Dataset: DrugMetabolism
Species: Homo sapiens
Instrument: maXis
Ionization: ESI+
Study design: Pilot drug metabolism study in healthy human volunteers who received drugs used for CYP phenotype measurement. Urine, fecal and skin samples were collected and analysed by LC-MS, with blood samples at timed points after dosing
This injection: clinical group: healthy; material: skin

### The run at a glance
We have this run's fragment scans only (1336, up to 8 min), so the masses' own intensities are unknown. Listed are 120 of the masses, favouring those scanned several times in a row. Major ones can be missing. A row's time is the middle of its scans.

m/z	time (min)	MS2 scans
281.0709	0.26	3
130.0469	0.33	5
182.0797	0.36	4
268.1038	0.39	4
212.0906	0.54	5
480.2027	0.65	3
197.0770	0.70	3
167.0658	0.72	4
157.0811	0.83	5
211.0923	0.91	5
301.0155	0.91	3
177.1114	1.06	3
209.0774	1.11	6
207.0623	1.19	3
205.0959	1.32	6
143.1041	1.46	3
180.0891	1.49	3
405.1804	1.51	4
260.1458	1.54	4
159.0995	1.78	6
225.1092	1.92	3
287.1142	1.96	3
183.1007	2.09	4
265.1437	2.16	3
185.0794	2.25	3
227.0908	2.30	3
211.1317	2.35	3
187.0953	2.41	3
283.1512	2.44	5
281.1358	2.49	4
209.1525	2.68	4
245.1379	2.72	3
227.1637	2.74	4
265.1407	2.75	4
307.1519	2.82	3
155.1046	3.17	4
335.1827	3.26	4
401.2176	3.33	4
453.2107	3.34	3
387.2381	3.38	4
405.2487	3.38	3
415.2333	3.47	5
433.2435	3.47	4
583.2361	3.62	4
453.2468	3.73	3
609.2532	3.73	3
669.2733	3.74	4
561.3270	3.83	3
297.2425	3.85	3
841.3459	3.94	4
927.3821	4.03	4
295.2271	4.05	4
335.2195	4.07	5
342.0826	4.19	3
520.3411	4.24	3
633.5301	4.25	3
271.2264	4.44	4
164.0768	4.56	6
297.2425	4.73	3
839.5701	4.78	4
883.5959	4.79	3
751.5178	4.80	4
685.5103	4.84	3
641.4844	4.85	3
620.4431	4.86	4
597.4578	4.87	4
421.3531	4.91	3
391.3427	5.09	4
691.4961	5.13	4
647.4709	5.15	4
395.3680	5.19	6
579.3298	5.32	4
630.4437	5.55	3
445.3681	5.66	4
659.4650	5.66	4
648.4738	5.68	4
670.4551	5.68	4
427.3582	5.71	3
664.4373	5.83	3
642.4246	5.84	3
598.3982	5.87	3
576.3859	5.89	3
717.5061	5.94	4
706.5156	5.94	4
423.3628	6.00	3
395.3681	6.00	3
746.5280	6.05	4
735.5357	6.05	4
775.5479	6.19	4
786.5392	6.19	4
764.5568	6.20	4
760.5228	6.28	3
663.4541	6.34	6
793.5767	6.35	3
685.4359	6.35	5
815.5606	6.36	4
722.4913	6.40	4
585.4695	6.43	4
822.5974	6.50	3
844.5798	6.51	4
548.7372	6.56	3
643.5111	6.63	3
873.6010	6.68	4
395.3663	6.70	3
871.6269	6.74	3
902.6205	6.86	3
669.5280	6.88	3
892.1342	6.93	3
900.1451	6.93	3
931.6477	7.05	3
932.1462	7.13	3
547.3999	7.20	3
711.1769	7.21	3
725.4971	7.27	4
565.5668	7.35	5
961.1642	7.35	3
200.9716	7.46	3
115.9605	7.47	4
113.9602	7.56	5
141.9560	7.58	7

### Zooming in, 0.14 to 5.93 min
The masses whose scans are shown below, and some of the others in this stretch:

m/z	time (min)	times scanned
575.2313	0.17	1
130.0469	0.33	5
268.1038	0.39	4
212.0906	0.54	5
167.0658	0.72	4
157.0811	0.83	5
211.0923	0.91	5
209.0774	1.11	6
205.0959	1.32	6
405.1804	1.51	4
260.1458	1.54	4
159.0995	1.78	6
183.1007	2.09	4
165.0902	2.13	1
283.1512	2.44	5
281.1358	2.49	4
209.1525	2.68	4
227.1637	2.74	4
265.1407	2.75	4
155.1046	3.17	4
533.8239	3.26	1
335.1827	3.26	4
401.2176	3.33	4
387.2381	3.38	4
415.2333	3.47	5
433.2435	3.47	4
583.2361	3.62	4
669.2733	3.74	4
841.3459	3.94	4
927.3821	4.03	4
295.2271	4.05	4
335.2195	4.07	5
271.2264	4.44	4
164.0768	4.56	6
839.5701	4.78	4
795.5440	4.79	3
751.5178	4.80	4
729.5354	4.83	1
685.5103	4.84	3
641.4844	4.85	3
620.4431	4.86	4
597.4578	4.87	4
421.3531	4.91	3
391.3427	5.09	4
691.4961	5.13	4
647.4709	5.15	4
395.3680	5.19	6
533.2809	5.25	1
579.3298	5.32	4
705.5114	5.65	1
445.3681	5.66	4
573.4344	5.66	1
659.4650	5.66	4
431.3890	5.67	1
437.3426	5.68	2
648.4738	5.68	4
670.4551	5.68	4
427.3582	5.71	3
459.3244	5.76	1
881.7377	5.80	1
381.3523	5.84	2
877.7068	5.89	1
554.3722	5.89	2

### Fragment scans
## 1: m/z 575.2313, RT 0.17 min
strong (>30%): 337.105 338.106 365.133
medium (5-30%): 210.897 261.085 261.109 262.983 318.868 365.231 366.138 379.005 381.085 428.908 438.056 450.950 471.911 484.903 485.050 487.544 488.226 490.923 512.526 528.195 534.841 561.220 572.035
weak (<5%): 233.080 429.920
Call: Tentative composition C31H36NaO9+. A better scan would help confirm this.
Fragment ions: 233.080 C13H13O4+; 261.085 C16H14NaO2+; 365.133 C20H22NaO5+

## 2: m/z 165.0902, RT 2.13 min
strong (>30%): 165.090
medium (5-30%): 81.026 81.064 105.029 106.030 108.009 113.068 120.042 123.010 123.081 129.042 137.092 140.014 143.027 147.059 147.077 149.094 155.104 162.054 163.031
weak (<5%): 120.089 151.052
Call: Tentative composition C8H14NaO2+. A better scan would help confirm this.

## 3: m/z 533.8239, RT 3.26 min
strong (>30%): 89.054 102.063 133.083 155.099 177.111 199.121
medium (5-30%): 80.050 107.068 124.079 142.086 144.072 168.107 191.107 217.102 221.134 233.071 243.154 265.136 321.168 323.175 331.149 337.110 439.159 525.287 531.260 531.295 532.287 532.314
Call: Low-mass fragments fit 107.068 C4H11O3+, 80.050 C5H6N+. No confident formula. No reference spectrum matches.

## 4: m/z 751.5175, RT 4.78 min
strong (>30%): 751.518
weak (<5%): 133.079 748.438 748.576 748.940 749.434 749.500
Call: The ion is C37H76NaO13+. Another ion of the same compound would help confirm this.

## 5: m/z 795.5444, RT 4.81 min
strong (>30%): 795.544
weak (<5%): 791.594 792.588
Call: Tentative composition C39H80NaO14+. Another ion of the same compound would help confirm this.

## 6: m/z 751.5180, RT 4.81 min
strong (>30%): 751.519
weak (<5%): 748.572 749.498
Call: The ion is C37H76NaO13+. Another ion of the same compound would help confirm this.

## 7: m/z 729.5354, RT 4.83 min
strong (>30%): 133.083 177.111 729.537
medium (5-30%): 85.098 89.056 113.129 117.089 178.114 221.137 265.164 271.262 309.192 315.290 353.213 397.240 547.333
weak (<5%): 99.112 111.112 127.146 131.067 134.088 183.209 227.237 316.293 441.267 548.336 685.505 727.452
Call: The ion is C37H77O13+.
Fragment ions: 117.089 C6H13O2+; 127.146 C9H19+; 177.111 C8H17O4+; 183.209 C13H27+; 221.137 C10H21O5+; 227.237 C15H31O+; 265.164 C12H25O6+; 271.262 C17H35O2+; 309.192 C14H29O7+; 315.290 C19H39O3+; 397.240 C18H37O9+; 441.267 C20H41O10+; 547.333 C24H51O13+; 685.505 C35H73O12+ (loss of C2H4O); 729.537 C37H77O13+ precursor

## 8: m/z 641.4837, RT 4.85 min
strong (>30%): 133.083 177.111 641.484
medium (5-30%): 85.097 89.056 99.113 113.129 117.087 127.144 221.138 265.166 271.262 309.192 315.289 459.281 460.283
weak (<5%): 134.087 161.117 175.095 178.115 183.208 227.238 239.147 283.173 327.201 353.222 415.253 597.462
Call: The ion is C33H69O11+.

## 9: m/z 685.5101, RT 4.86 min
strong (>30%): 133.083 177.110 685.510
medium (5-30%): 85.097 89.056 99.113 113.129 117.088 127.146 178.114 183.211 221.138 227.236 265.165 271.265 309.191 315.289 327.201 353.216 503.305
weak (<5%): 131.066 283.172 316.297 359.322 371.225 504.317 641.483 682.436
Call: The ion is C35H73O12+.

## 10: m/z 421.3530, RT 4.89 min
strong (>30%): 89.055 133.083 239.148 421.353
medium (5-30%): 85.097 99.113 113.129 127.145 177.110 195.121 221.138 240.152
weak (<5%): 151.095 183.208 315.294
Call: The ion is C23H49O6+. A better scan would help confirm this.

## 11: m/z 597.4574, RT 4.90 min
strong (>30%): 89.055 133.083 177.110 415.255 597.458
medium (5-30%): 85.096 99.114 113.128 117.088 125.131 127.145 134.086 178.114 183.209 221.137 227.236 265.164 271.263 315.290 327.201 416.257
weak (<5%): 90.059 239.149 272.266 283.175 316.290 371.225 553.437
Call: Ion C31H65O10+, likely [M+H]+ of C31H64O10; structure open.

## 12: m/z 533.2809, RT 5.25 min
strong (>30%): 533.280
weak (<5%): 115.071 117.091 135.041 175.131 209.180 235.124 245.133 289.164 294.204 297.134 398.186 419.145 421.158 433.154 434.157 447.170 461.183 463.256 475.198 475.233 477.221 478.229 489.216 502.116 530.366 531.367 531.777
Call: [M+H]+ of C35H36N2O3; a weak lead is 2-Anilino-3-methyl-6-(dibutylamino)fluoran, CCCCN(CCCC)c1ccc2c(c1)Oc1cc(C)c(Nc3ccccc3)cc1C21OC(=O)c2ccccc21 or something close to it.

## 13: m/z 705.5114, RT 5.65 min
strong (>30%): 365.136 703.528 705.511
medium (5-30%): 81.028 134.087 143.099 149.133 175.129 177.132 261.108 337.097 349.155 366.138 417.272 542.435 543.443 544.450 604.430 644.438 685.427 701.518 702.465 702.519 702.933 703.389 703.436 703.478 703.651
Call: Tentative composition C36H74NaO11+. Another ion of the same compound would help confirm this.

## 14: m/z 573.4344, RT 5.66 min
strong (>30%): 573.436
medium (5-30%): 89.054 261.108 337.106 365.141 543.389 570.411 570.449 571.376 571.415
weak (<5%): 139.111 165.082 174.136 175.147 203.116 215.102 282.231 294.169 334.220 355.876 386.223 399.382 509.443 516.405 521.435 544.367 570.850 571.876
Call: The ion is C30H62NaO8+. Another ion of the same compound would help confirm this.

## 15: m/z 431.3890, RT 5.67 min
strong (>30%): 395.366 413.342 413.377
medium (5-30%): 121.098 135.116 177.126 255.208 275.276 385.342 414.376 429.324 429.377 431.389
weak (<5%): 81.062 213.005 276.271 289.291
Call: Tentative composition C29H51O2+.
Fragment ions: 135.116 C10H15+; 177.126 C12H17O+; 385.342 C27H45O+ (loss of C2H6O); 395.366 C29H47+ (loss of 2 H2O); 413.377 C29H49O+ (loss of H2O); 431.389 C29H51O2+ precursor

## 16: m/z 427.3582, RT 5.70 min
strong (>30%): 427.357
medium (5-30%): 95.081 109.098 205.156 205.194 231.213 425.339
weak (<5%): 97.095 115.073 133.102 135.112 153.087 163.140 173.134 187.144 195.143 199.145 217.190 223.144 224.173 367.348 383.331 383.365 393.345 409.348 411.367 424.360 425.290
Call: Tentative composition C29H47O2+.

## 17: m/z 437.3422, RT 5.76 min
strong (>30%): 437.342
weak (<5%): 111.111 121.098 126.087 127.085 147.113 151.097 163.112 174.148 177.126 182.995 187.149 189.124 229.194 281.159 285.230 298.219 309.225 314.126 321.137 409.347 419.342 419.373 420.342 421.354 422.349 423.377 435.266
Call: Tentative composition C30H45O2+.

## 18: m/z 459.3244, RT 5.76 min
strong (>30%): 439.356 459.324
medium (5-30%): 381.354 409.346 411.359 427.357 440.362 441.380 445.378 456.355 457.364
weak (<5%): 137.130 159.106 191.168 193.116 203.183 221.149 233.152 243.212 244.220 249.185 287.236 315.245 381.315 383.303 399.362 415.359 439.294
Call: Tentative composition C30H44NaO2+. Another ion of the same compound would help confirm this.

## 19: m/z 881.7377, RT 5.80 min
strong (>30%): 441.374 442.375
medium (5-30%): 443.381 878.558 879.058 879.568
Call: Tentative composition C60H97O4+.
Fragment ions: 441.374 C30H49O2+

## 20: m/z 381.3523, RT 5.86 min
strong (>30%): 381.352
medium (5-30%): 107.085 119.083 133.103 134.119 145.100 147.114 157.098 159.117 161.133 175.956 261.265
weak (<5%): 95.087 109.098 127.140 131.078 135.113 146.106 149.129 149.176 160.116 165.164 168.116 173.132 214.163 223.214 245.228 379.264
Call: The ion is C28H45+. A better scan would help confirm this.

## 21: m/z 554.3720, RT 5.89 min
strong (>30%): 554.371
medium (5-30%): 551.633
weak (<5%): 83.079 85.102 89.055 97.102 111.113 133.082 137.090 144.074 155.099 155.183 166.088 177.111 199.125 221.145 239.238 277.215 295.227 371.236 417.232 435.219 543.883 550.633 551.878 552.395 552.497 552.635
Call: Low-mass fragments fit 97.102 C7H13+, 85.102 C6H13+. No confident formula. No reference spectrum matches.

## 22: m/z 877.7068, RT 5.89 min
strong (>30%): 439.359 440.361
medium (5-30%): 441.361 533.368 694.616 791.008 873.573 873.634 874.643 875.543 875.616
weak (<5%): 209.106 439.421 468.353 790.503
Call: Tentative composition C60H93O4+. Another ion of the same compound would help confirm this.
Fragment ions: 439.359 C30H47O2+

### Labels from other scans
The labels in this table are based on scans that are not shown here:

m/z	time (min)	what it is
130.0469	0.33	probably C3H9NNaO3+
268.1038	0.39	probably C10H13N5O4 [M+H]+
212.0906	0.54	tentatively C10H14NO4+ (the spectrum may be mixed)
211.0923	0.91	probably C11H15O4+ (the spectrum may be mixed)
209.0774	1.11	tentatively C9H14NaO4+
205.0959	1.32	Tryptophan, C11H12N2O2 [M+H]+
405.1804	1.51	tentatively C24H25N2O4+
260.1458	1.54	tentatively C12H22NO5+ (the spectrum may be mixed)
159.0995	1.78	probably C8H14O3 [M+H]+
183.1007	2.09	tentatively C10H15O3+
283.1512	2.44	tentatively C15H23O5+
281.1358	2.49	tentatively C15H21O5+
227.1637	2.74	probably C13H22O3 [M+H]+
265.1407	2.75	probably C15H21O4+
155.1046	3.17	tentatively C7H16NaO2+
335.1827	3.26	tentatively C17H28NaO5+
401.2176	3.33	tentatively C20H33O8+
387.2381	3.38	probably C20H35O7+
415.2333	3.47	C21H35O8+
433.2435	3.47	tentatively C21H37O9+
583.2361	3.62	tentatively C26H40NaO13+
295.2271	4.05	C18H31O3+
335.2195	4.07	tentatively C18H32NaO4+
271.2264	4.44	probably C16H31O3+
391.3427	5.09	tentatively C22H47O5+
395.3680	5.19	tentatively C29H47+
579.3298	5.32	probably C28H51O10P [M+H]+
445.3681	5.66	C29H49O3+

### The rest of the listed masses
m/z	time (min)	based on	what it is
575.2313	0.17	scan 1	tentatively C31H36NaO9+
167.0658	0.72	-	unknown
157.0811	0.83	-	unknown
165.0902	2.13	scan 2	tentatively C8H14NaO2+
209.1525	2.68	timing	probably [M+H-H2O]+ of the molecule that gives 227.1637 (C13H22O3)
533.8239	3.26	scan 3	unknown
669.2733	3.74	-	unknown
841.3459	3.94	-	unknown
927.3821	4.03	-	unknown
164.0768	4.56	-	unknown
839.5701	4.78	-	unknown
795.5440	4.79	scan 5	tentatively C39H80NaO14+
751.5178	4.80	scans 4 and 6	probably C37H76NaO13+
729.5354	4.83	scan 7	C37H77O13+
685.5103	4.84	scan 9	probably C35H73O12+
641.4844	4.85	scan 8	probably C33H69O11+
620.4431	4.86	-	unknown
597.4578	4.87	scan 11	probably C31H64O10 [M+H]+
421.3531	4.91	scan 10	probably C23H49O6+
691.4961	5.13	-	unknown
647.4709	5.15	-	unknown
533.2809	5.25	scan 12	tentatively 2-Anilino-3-methyl-6-(dibutylamino)fluoran or an isomer, C35H36N2O3 [M+H]+, usually a lab contaminant
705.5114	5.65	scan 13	tentatively C36H74NaO11+
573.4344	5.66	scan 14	probably C30H62NaO8+
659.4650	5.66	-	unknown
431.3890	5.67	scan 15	tentatively C29H51O2+
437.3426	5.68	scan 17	tentatively C30H45O2+
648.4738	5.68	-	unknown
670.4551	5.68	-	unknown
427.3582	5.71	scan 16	tentatively C29H47O2+
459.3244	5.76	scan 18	tentatively C30H44NaO2+
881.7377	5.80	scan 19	tentatively C60H97O4+
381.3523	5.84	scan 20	probably C28H45+
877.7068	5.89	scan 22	tentatively C60H93O4+
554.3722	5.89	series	probably an ethoxylated polymer, one of a series 44.026 Da apart in neutral mass

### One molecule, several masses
- At 2.74 min, 2 masses probably come from one molecule, C13H22O3: 227.1637 [M+H]+ and 209.1525 [M+H-H2O]+.